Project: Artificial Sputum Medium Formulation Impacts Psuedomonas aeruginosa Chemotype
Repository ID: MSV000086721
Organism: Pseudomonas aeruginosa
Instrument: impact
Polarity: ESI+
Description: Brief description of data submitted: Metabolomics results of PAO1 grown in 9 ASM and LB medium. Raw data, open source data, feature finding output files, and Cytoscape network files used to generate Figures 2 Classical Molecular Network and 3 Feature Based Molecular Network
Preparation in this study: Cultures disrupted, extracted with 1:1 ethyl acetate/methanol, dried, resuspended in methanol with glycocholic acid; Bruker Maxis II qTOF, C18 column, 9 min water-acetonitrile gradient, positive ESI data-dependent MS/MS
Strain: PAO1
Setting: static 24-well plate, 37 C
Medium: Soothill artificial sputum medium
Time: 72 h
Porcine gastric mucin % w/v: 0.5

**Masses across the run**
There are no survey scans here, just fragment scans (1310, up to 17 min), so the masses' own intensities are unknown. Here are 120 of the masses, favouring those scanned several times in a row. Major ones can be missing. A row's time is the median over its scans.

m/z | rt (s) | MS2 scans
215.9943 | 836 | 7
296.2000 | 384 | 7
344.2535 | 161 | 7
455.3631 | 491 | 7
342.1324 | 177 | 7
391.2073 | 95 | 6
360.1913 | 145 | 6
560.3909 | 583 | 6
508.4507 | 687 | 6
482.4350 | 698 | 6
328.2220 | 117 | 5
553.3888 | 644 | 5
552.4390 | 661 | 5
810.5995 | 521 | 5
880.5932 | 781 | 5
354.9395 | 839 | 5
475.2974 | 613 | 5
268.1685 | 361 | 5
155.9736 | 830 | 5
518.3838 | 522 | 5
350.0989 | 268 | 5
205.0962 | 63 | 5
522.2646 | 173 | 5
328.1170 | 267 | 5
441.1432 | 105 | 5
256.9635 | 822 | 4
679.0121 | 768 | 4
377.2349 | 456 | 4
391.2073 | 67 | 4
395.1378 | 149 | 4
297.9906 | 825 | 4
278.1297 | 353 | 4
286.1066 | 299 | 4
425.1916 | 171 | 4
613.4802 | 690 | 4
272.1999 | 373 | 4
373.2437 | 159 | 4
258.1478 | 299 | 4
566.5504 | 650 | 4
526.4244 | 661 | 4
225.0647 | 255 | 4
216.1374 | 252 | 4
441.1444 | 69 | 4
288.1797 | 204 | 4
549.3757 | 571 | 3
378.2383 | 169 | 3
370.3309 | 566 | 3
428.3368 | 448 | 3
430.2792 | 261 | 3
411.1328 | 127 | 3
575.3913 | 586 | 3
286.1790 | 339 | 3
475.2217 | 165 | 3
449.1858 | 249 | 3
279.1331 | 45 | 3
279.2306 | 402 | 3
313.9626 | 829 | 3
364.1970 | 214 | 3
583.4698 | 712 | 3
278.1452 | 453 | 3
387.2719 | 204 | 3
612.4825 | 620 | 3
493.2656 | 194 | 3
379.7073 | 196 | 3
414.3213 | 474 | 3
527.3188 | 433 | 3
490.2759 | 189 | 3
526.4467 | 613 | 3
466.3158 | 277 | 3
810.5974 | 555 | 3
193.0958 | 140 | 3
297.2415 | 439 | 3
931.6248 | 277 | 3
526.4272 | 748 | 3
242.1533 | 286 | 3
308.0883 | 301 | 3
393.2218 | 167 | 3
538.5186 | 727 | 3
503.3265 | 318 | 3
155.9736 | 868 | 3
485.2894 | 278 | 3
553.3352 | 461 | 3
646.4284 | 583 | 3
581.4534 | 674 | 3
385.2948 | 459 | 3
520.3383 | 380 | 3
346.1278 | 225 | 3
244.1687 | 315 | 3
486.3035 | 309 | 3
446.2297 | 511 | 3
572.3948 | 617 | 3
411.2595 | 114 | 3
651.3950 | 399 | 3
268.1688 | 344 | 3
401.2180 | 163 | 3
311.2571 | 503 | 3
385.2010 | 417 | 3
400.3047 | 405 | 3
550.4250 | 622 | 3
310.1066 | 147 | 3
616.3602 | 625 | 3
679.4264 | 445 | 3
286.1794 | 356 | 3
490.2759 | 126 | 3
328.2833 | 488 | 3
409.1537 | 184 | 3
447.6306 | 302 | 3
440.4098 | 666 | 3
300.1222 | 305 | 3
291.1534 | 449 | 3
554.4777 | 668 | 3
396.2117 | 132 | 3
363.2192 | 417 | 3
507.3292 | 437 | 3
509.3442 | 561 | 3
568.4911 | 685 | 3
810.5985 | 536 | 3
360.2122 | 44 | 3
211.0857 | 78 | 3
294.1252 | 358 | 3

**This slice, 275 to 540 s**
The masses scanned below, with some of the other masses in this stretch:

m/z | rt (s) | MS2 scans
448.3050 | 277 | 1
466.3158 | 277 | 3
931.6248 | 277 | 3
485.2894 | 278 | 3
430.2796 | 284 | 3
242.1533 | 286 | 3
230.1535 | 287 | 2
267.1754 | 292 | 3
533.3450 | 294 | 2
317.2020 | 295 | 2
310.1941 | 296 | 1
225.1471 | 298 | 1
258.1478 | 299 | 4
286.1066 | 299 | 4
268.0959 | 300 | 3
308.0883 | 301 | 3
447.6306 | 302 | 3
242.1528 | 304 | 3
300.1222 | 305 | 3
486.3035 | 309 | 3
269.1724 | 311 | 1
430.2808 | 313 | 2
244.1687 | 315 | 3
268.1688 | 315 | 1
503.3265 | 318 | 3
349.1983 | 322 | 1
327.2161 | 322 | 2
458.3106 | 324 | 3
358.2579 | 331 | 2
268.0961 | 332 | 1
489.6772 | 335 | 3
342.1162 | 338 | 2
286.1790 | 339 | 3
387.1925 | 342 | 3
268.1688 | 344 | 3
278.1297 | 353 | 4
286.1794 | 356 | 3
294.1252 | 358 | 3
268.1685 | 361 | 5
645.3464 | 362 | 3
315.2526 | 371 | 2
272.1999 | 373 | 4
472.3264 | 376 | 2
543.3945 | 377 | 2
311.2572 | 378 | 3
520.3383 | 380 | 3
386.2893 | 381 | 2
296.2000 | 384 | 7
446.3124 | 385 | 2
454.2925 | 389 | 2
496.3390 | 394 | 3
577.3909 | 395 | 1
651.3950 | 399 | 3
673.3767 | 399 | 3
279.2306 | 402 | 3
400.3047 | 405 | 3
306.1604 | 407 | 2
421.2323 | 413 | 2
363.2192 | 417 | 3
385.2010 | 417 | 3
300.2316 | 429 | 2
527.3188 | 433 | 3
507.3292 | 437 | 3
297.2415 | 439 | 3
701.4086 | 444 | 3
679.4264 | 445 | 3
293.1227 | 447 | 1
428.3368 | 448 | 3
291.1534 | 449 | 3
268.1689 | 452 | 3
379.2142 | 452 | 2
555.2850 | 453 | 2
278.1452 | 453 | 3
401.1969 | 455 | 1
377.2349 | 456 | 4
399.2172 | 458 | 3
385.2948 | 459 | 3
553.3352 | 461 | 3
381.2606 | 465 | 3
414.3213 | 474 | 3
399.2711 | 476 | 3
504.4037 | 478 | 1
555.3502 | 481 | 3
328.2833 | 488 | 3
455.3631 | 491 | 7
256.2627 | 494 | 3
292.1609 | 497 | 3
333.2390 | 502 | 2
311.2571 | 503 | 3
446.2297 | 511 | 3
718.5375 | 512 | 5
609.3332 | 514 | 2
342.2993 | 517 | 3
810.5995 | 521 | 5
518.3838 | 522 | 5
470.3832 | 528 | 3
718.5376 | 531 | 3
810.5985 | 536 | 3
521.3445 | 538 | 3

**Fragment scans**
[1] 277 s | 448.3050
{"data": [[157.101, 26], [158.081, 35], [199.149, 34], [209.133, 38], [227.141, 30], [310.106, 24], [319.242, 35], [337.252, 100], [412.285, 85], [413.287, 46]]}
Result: Composition C26H42NO5+; not identified further. Class: Steroids and steroid derivatives.
Peak assignments: 412.285: C26H38NO3+ loss of 2 H2O | 337.252: C24H33O+ | 319.242: C24H31+ | 227.141: C16H19O+ | 209.133: C16H17+ | 199.149: C15H19+ | 158.081: C7H12NO3+ | 157.101: C12H13+

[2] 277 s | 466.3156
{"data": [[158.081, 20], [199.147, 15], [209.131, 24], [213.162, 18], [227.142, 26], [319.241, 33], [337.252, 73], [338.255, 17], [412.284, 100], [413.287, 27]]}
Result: Neutral formula C26H43NO6 ([M+H]+); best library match glycocholic acid, SMILES C12C(O)CC3CC(O)CCC3(C)C1CC(O)C1(C)C(C(C)CCC(O)=NCC(=O)O)CCC21.
Peak assignments: 412.284: C26H38NO3+ loss of 3 H2O | 337.252: C24H33O+ | 319.241: C24H31+ | 227.142: C16H19O+ | 213.162: C16H21+ | 209.131: C16H17+ | 199.147: C15H19+ | 158.081: C7H12NO3+

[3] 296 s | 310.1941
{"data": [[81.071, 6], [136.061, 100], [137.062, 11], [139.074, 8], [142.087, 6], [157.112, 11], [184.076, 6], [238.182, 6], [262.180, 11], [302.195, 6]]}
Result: Low-mass fragments fit 81.071 C6H9+. No formula scored well. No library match.

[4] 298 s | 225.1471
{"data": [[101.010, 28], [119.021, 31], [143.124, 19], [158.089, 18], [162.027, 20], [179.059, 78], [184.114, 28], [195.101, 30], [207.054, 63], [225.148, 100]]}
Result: Ion formula probably C13H21O3+. This scan alone may not settle the call. Some main peaks are unassigned, so the spectrum may be mixed.

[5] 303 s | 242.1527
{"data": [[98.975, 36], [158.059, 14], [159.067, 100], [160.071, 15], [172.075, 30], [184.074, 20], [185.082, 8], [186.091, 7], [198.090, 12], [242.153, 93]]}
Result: Composition C16H20NO+; not identified further. Class: Quinolines and derivatives.
Peak assignments: 242.153: C16H20NO+ (precursor) | 198.090: C13H12NO+ loss of C3H8 | 186.091: C12H12NO+ loss of C4H8 | 172.075: C11H10NO+ loss of C5H10 | 158.059: C10H8NO+ loss of C6H12

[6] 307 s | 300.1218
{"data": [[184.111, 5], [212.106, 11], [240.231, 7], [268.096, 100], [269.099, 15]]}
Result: Likely formula C17H17NO4 ([M+H]+, ion C17H18NO4+). Class: Coumarins and derivatives.
Peak assignments: 268.096: C16H14NO3+ loss of CH4O | 212.106: C14H14NO+ loss of C3H4O3 | 184.111: C13H14N+ loss of C4H4O4
Candidates for C17H17NO4 [M+H]+, with the chance of each: 0.20 COC(=O)c1cc2cc3c4c(c2oc1=O)CCCN4CCC3 (in silico) | 0.80 something else

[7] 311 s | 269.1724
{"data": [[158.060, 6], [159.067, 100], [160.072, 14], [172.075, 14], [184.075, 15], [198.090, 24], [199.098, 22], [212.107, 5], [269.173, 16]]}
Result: Likely formula C18H21NO ([M+H]+, ion C18H22NO+). Class: Quinolines and derivatives. The selected precursor is its M+1 isotope peak.

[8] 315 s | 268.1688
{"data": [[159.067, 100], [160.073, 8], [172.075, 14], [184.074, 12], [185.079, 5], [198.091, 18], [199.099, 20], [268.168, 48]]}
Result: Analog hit: 2-(hept-2-en-1-yl)quinolin-4(1H)-one | CCCCC=CCc1cc(=O)c2ccccc2[nH]1 | [M+H]+ | delta +26.0157 | +C2H2. (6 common, 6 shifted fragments) Likely C18H21NO, observed as [M+H]+. Reads as C2H2 more (two carbons and a double bond). The link is tentative.
Peak assignments: 268.168: C18H22NO+ (precursor) | 198.091: C13H12NO+ loss of C5H10 | 172.075: C11H10NO+ loss of C7H12

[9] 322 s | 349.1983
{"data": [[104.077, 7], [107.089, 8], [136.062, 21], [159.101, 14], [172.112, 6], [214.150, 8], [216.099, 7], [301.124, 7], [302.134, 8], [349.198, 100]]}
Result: Composition C18H30NaO5+; not identified further. Another ion of the same compound would help confirm this.

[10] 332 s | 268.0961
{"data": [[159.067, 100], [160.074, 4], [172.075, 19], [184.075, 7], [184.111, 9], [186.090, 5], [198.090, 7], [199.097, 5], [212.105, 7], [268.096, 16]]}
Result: Composition C16H14NO3+; not identified further.
Peak assignments: 268.096: C16H14NO3+ (precursor) | 212.105: C14H14NO+ loss of C2O2 | 198.090: C13H12NO+ loss of C3H2O2 | 186.090: C12H12NO+ loss of C4H2O2 | 184.111: C13H14N+ loss of C3O3 | 184.075: C12H10NO+ loss of C4H4O2 | 172.075: C11H10NO+ loss of C5H4O2 | 160.074: C10H10NO+ loss of C6H4O2

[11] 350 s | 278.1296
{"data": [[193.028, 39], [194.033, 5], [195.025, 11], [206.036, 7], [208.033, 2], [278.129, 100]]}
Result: Likely formula C16H20ClNO ([M+H]+, ion C16H21ClNO+). Class: Quinolines and derivatives.
Peak assignments: 278.129: C16H21ClNO+ (precursor) | 206.036: C11H9ClNO+ loss of C5H12

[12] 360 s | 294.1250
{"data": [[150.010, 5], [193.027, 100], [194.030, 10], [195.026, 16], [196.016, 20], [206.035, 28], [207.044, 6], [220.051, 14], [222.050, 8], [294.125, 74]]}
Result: Probably not a sample metabolite as such: calcium adduct ion, CaC12H27O3Cl+.

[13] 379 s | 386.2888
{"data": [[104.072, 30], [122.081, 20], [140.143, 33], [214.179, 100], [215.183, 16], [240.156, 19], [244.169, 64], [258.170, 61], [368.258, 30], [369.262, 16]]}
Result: Mass differences fit NH3 to 369.262. Ranked ion formulas (unconfirmed): C21H40NO5+ 0.85. Under C21H40NO5+: assigned ions: 369.262 C21H37O5+, 258.170 C13H24NO4+, 240.156 C13H22NO3+, 214.179 C12H24NO2+. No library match.

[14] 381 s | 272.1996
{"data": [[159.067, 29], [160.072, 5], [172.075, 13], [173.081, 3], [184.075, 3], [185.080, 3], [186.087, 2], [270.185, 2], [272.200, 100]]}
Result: Composition C18H26NO+; not identified further. Class: Quinolines and derivatives. Possibly formed in the source.
Peak assignments: 272.200: C18H26NO+ (precursor) | 172.075: C11H10NO+ loss of C7H16

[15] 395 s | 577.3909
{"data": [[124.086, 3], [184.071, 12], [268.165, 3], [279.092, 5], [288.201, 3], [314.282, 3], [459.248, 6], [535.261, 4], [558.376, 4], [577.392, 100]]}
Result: No formula scored well. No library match.

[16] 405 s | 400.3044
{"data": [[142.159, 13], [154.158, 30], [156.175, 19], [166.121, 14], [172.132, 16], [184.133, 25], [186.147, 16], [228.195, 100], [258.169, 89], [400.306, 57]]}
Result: Ranked ion formulas (unconfirmed): C22H42NO5+ 0.72. Under C22H42NO5+: peaks explained: 258.169 C13H24NO4+, 228.195 C13H26NO2+, 186.147 C10H20NO2+, 184.133 C10H18NO2+, 172.132 C9H18NO2+, 166.121 C10H16NO+, 156.175 C10H22N+, 154.158 C10H20N+, 142.159 C9H20N+. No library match.

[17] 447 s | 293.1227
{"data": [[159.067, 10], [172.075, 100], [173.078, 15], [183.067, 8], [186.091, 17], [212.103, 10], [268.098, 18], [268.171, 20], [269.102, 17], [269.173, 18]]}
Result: Ranked ion formulas (unconfirmed): C13H17N4O4+ 0.09. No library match.

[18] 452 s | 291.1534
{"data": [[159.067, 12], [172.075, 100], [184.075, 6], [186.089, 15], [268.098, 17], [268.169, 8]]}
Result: Probably not a sample metabolite as such: calcium adduct ion, CaC12H29NO2S+.

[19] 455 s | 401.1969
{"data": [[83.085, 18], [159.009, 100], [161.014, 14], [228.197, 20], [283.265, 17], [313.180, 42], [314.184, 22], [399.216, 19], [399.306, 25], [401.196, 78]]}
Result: Likely formula C18H34O6S ([M+Na]+, ion C18H34NaO6S+). Class: Carboxylic acids and derivatives. Another ion of the same compound would help confirm this.
Peak assignments: 401.196: C18H34NaO6S+ (precursor) | 83.085: C6H11+

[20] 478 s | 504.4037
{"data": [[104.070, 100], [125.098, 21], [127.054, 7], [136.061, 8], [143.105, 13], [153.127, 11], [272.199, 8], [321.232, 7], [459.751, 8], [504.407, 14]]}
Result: Ranked ion formulas (unconfirmed): C31H54NO4+ 0.62. If right, neutral C31H53NO4, [M+H]+. Under C31H54NO4+: assigned product ions: 272.199 C18H26NO+, 153.127 C10H17O+, 143.105 C8H15O2+, 136.061 C4H10NO4+, 127.054 C10H7+, 104.070 C4H10NO2+. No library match.

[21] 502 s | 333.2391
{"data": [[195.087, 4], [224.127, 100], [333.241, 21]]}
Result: Composition C19H34NaO3+; not identified further. Another ion of the same compound would help confirm this. Some main peaks are unassigned, so the spectrum may be mixed.

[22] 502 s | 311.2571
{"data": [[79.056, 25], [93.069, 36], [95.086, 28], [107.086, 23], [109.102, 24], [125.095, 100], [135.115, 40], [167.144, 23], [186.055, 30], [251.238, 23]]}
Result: Probably FA 18:2;O methyl ester, C19H34O3, as [M+H]+.
Peak assignments: 251.238: C17H31O+ loss of C2H4O2 | 135.115: C10H15+ loss of C9H20O3 | 125.095: C8H13O+ loss of C11H22O2 | 109.102: C8H13+ | 107.086: C8H11+ | 95.086: C7H11+ | 93.069: C7H9+

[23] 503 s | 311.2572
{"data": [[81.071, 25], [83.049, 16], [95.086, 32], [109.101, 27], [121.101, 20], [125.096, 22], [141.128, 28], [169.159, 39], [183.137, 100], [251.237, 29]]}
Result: Likely formula C19H34O3 ([M+H]+, ion C19H35O3+).
Peak assignments: 251.237: C17H31O+ loss of C2H4O2 | 183.137: C11H19O2+ loss of C8H16O | 169.159: C11H21O+ loss of C8H14O2 | 141.128: C9H17O+ loss of C10H18O2 | 125.096: C8H13O+ loss of C11H22O2 | 121.101: C9H13+ loss of C10H22O3 | 109.101: C8H13+ | 95.086: C7H11+ | 83.049: C5H7O+ | 81.071: C6H9+

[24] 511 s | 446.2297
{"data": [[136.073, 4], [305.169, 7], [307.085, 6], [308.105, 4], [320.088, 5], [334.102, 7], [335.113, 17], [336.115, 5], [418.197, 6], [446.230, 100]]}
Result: Mass differences fit C2H4 to 418.197. No formula scored well. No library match.

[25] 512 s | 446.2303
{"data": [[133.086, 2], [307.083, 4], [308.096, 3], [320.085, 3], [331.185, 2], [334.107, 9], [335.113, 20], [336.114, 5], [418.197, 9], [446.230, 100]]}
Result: Mass differences fit C2H4 to 418.197. No formula scored well. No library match.

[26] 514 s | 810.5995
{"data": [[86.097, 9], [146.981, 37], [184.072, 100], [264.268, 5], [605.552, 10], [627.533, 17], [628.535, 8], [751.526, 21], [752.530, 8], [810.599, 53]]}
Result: Composition C44H86NNaO8P+; not identified further. Class: Glycerophospholipids.
Peak assignments: 810.599: C44H86NNaO8P+ (precursor) | 751.526: C41H77NaO8P+ loss of C3H9N | 264.268: C18H34N+ | 146.981: C2H5NaO4P+ | 86.097: C5H12N+

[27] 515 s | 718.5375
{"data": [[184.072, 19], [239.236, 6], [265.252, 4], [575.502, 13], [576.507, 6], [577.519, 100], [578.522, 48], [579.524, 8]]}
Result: Composition C39H77NO8P+; not identified further. Class: Glycerophospholipids.
Peak assignments: 577.519: C37H69O4+ loss of C2H8NO4P | 576.507: C33H71NO4P+ loss of C6H6O4 | 575.502: C37H67O4+ | 265.252: C18H33O+ | 239.236: C16H31O+ | 184.072: C5H15NO4P+

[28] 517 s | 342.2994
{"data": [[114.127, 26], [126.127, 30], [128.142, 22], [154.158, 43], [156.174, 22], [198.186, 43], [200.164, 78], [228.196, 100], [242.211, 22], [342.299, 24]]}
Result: Level 4: C20H39NO3 | [M+H]+.
Peak assignments: 342.299: C20H40NO3+ (precursor) | 242.211: C14H28NO2+ loss of C6H12O | 228.196: C13H26NO2+ loss of C7H14O | 200.164: C11H22NO2+ loss of C9H18O | 198.186: C12H24NO+ loss of C8H16O2 | 156.174: C10H22N+ loss of C10H18O3 | 154.158: C10H20N+ loss of C10H20O3 | 128.142: C8H18N+ | 126.127: C8H16N+ | 114.127: C7H16N+

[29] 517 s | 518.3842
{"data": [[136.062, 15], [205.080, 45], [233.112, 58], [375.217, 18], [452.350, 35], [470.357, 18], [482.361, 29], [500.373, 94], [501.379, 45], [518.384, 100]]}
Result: Ion formula probably C31H52NO5+.
Peak assignments: 518.384: C31H52NO5+ (precursor) | 500.373: C31H50NO4+ loss of H2O | 482.361: C31H48NO3+ loss of 2 H2O | 470.357: C30H48NO3+ loss of CH4O2 | 452.350: C30H46NO2+ | 375.217: C22H31O5+ loss of C9H21N

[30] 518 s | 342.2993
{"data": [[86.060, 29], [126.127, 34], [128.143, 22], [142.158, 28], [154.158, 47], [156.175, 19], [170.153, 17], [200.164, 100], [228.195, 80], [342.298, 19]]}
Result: Ranked ion formulas (unconfirmed): C20H40NO3+ 0.70. If right, neutral C20H39NO3, [M+H]+. Under C20H40NO3+: peaks explained: 228.195 C13H26NO2+, 200.164 C11H22NO2+, 170.153 C10H20NO+, 156.175 C10H22N+, 154.158 C10H20N+, 142.158 C9H20N+, 128.143 C8H18N+, 126.127 C8H16N+, 86.060 C4H8NO+. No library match.

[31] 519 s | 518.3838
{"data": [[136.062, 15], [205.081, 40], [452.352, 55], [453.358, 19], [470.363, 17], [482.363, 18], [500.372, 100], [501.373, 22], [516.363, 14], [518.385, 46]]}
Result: Ion formula probably C31H52NO5+.
Peak assignments: 518.385: C31H52NO5+ (precursor) | 500.372: C31H50NO4+ loss of H2O | 482.363: C31H48NO3+ loss of 2 H2O | 470.363: C30H48NO3+ loss of CH4O2 | 452.352: C30H46NO2+

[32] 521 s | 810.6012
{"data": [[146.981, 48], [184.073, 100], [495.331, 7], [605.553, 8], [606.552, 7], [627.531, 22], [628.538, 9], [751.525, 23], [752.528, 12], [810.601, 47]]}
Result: Composition C44H86NNaO8P+; not identified further. Class: Glycerophospholipids.
Peak assignments: 810.601: C44H86NNaO8P+ (precursor) | 751.525: C41H77NaO8P+ loss of C3H9N | 605.553: C39H73O4+ | 146.981: C2H5NaO4P+

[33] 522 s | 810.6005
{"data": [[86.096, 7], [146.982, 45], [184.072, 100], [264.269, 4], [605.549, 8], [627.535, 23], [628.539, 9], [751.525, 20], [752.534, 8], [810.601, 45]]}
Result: Composition C44H86NNaO8P+; not identified further. Class: Glycerophospholipids.
Peak assignments: 810.601: C44H86NNaO8P+ (precursor) | 751.525: C41H77NaO8P+ loss of C3H9N | 264.269: C18H34N+ | 146.982: C2H5NaO4P+ | 86.096: C5H12N+

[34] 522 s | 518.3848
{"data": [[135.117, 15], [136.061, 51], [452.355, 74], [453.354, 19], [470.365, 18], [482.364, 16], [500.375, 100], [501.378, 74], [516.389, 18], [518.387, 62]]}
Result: Ion formula probably C31H52NO5+. This scan alone may not settle the call.
Peak assignments: 518.387: C31H52NO5+ (precursor) | 500.375: C31H50NO4+ loss of H2O | 482.364: C31H48NO3+ loss of 2 H2O | 470.365: C30H48NO3+ loss of CH4O2 | 453.354: C27H49O5+ loss of C4H3N | 452.355: C30H46NO2+ | 136.061: C4H10NO4+ | 135.117: C10H15+

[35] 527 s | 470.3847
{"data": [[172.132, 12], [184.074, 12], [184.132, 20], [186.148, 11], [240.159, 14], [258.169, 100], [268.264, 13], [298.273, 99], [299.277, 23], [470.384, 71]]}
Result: Ranked ion formulas (unconfirmed): C27H52NO5+ 0.37. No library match.

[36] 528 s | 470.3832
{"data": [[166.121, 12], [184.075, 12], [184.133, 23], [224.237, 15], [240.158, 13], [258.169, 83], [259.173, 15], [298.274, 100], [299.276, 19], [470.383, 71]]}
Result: Ranked ion formulas (unconfirmed): C27H52NO5+ 0.66. Under C27H52NO5+: assigned ions: 298.274 C18H36NO2+, 258.169 C13H24NO4+, 240.158 C13H22NO3+, 224.237 C15H30N+, 184.133 C10H18NO2+, 166.121 C10H16NO+. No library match.

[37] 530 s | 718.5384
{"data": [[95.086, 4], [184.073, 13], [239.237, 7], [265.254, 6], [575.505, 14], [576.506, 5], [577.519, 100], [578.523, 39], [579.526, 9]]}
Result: Composition C39H77NO8P+; not identified further. Class: Glycerophospholipids.
Peak assignments: 577.519: C37H69O4+ loss of C2H8NO4P | 575.505: C37H67O4+ | 265.254: C18H33O+ | 239.237: C16H31O+ | 184.073: C5H15NO4P+ | 95.086: C7H11+

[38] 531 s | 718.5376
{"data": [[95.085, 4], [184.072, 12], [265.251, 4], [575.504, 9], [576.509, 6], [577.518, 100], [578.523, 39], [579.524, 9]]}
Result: Composition C39H77NO8P+; not identified further. Class: Glycerophospholipids.
Peak assignments: 577.518: C37H69O4+ loss of C2H8NO4P | 576.509: C33H71NO4P+ loss of C6H6O4 | 575.504: C37H67O4+ | 265.251: C18H33O+ | 184.072: C5H15NO4P+ | 95.085: C7H11+

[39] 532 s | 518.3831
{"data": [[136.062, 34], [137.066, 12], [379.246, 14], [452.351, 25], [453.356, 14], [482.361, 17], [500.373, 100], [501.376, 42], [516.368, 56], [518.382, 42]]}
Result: Ion formula probably C31H52NO5+. This scan alone may not settle the call.
Peak assignments: 518.382: C31H52NO5+ (precursor) | 500.373: C31H50NO4+ loss of H2O | 482.361: C31H48NO3+ loss of 2 H2O | 453.356: C27H49O5+ loss of C4H3N | 452.351: C30H46NO2+ | 379.246: C22H35O5+ loss of C9H17N

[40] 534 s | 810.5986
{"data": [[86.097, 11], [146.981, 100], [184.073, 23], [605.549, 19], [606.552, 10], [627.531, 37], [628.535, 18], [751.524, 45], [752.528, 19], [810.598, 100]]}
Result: Composition C44H86NNaO8P+; not identified further. Class: Glycerophospholipids.
Peak assignments: 810.598: C44H86NNaO8P+ (precursor) | 751.524: C41H77NaO8P+ loss of C3H9N | 146.981: C2H5NaO4P+ | 86.097: C5H12N+

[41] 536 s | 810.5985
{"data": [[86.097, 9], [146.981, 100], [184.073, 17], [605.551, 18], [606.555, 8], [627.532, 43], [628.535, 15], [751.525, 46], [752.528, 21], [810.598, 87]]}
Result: Composition C44H86NNaO8P+; not identified further. Class: Glycerophospholipids.
Peak assignments: 810.598: C44H86NNaO8P+ (precursor) | 751.525: C41H77NaO8P+ loss of C3H9N | 146.981: C2H5NaO4P+ | 86.097: C5H12N+

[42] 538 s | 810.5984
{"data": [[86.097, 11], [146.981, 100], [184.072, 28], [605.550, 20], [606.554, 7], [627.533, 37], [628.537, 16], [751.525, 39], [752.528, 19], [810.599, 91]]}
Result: Composition C46H85NO8P+; not identified further. This scan alone may not settle the call.
Peak assignments: 810.599: C46H85NO8P+ (precursor) | 751.525: C43H76O8P+ loss of C3H9N | 627.533: C41H71O4+ loss of C5H14NO4P | 605.550: C39H73O4+ | 184.072: C5H15NO4P+ | 86.097: C5H12N+

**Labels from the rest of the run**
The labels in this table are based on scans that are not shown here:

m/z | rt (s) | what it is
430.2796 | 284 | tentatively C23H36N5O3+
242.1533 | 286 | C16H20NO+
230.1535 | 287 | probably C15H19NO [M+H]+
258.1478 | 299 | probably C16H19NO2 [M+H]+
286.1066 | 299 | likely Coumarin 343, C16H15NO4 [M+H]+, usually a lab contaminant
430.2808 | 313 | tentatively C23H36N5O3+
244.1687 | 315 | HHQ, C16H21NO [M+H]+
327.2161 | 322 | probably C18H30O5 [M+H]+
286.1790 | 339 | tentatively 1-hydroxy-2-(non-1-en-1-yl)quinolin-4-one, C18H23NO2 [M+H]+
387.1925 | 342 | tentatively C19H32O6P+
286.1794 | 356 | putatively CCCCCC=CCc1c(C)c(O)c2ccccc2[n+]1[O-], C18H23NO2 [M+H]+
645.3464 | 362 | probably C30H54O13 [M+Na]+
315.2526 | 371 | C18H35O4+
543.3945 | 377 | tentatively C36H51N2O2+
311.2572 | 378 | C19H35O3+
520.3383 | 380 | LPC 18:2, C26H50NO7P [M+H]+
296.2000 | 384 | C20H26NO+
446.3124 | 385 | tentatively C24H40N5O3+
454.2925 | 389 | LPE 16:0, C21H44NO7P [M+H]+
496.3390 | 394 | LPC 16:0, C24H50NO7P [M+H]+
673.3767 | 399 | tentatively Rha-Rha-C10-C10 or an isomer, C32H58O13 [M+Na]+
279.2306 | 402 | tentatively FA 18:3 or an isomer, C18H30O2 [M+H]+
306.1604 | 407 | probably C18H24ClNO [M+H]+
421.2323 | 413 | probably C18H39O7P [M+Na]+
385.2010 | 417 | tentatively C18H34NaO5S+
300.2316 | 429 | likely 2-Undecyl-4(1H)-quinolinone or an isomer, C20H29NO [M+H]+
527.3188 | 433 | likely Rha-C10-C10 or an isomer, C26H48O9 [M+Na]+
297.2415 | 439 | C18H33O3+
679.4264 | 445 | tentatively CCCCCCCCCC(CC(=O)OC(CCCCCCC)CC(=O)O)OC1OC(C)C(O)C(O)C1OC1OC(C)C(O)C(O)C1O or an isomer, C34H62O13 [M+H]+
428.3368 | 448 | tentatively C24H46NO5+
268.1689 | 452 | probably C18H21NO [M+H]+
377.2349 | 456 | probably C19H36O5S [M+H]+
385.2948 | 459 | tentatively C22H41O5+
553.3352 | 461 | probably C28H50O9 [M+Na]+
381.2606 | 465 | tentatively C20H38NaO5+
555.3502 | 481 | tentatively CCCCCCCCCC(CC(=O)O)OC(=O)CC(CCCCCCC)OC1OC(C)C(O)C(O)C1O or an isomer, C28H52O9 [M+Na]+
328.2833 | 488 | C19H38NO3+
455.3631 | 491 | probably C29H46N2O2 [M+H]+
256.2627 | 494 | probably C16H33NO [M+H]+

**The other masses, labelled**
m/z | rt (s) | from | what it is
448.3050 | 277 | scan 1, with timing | probably [M+H-H2O]+ of the molecule that gives 466.3158 (putatively glycocholic acid)
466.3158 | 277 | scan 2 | putatively glycocholic acid, C26H43NO6 [M+H]+
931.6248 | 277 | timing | probably [2M+H]+ of the molecule that gives 466.3158 (putatively glycocholic acid)
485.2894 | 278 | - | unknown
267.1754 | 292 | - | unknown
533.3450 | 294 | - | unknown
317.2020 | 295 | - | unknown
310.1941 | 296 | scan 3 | unknown
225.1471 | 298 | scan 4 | tentatively C13H21O3+ (the spectrum may be mixed)
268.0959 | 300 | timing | probably [M+H-H2O]+ of the molecule that gives 286.1066 (likely Coumarin 343), usually a lab contaminant
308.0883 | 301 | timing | probably [M+Na]+ of the molecule that gives 286.1066 (likely Coumarin 343), usually a lab contaminant
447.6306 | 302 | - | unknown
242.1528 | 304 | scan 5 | C16H20NO+
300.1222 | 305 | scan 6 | probably C17H17NO4 [M+H]+
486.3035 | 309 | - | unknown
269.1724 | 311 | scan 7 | perhaps an isotope peak of C18H22NO+
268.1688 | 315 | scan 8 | probably C18H21NO [M+H]+
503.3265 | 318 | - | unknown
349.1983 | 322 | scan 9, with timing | probably [M+Na]+ of the molecule that gives 327.2161 (C18H30O5)
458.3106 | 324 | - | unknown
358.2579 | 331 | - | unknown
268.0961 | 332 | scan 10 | C16H14NO3+
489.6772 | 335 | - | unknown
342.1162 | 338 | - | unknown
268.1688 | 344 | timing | probably [M+H-H2O]+ of the molecule that gives 286.1790 (tentatively 1-hydroxy-2-(non-1-en-1-yl)quinolin-4-one)
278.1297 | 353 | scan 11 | probably C16H20ClNO [M+H]+
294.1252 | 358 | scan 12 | probably a calcium adduct ion
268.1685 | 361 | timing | probably [M+H-H2O]+ of the molecule that gives 286.1794 (putatively CCCCCC=CCc1c(C)c(O)c2ccccc2[n+]1[O-])
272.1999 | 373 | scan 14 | C18H26NO+
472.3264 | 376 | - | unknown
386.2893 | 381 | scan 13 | unknown
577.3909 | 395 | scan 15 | unknown
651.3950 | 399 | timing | probably [M+H]+ of the molecule that gives 673.3767 (tentatively Rha-Rha-C10-C10 or an isomer)
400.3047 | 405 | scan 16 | unknown
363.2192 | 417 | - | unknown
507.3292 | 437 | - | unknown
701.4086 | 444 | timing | probably [M+Na]+ of the molecule that gives 679.4264 (C34H62O13)
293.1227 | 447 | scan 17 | unknown
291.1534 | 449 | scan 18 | probably a calcium adduct ion
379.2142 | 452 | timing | probably [M+H]+ of the molecule that gives 401.1969 (C18H34O6S)
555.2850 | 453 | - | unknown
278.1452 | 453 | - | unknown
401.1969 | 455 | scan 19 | probably C18H34O6S [M+Na]+
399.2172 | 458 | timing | probably [M+Na]+ of the molecule that gives 377.2349 (C19H36O5S)
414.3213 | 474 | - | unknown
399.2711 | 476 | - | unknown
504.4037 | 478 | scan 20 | unknown
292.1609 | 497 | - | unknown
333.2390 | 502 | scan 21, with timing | probably [M+Na]+ of the molecule that gives 311.2571 (likely FA 18:2;O methyl ester)
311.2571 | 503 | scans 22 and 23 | likely FA 18:2;O methyl ester, C19H34O3 [M+H]+
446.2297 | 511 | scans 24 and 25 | unknown
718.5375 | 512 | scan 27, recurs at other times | C39H77NO8P+ (perhaps background, or a peak's tail)
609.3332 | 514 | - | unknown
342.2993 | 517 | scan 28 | probably C20H39NO3 [M+H]+
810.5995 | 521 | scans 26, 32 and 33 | C44H86NNaO8P+
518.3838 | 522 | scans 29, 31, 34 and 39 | tentatively C31H52NO5+
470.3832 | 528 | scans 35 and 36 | unknown
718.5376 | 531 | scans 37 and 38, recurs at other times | C39H77NO8P+ (perhaps background, or a peak's tail)
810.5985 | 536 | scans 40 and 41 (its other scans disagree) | C44H86NNaO8P+
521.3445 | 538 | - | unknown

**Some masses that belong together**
- At 277 s, 3 masses probably come from one molecule, putatively glycocholic acid (C26H43NO6): 466.3158 [M+H]+, 448.3050 [M+H-H2O]+ and 931.6248 [2M+H]+.
- At 299 s, 3 masses probably come from one molecule, likely Coumarin 343 (C16H15NO4), usually a lab contaminant: 286.1066 [M+H]+, 308.0883 [M+Na]+ and 268.0959 [M+H-H2O]+.
- At 322 s, 2 masses probably come from one molecule, C18H30O5: 327.2161 [M+H]+ and 349.1983 [M+Na]+.
- At 339 s, 2 masses probably come from one molecule, tentatively 1-hydroxy-2-(non-1-en-1-yl)quinolin-4-one (C18H23NO2): 286.1790 [M+H]+ and 268.1688 [M+H-H2O]+.
- At 356 s, 2 masses probably come from one molecule, putatively CCCCCC=CCc1c(C)c(O)c2ccccc2[n+]1[O-] (C18H23NO2): 286.1794 [M+H]+ and 268.1685 [M+H-H2O]+.
- At 399 s, 2 masses probably come from one molecule, tentatively Rha-Rha-C10-C10 or an isomer (C32H58O13): 673.3767 [M+Na]+ and 651.3950 [M+H]+.
- At 445 s, 2 masses probably come from one molecule, tentatively CCCCCCCCCC(CC(=O)OC(CCCCCCC)CC(=O)O)OC1OC(C)C(O)C(O)C1OC1OC(C)C(O)C(O)C1O or an isomer (C34H62O13): 679.4264 [M+H]+ and 701.4086 [M+Na]+.
- At 455 s, 2 masses probably come from one molecule, C18H34O6S: 401.1969 [M+Na]+ and 379.2142 [M+H]+.
- At 456 s, 2 masses probably come from one molecule, C19H36O5S: 377.2349 [M+H]+ and 399.2172 [M+Na]+.
- At 503 s, 2 masses probably come from one molecule, likely FA 18:2;O methyl ester (C19H34O3): 311.2571 [M+H]+ and 333.2390 [M+Na]+.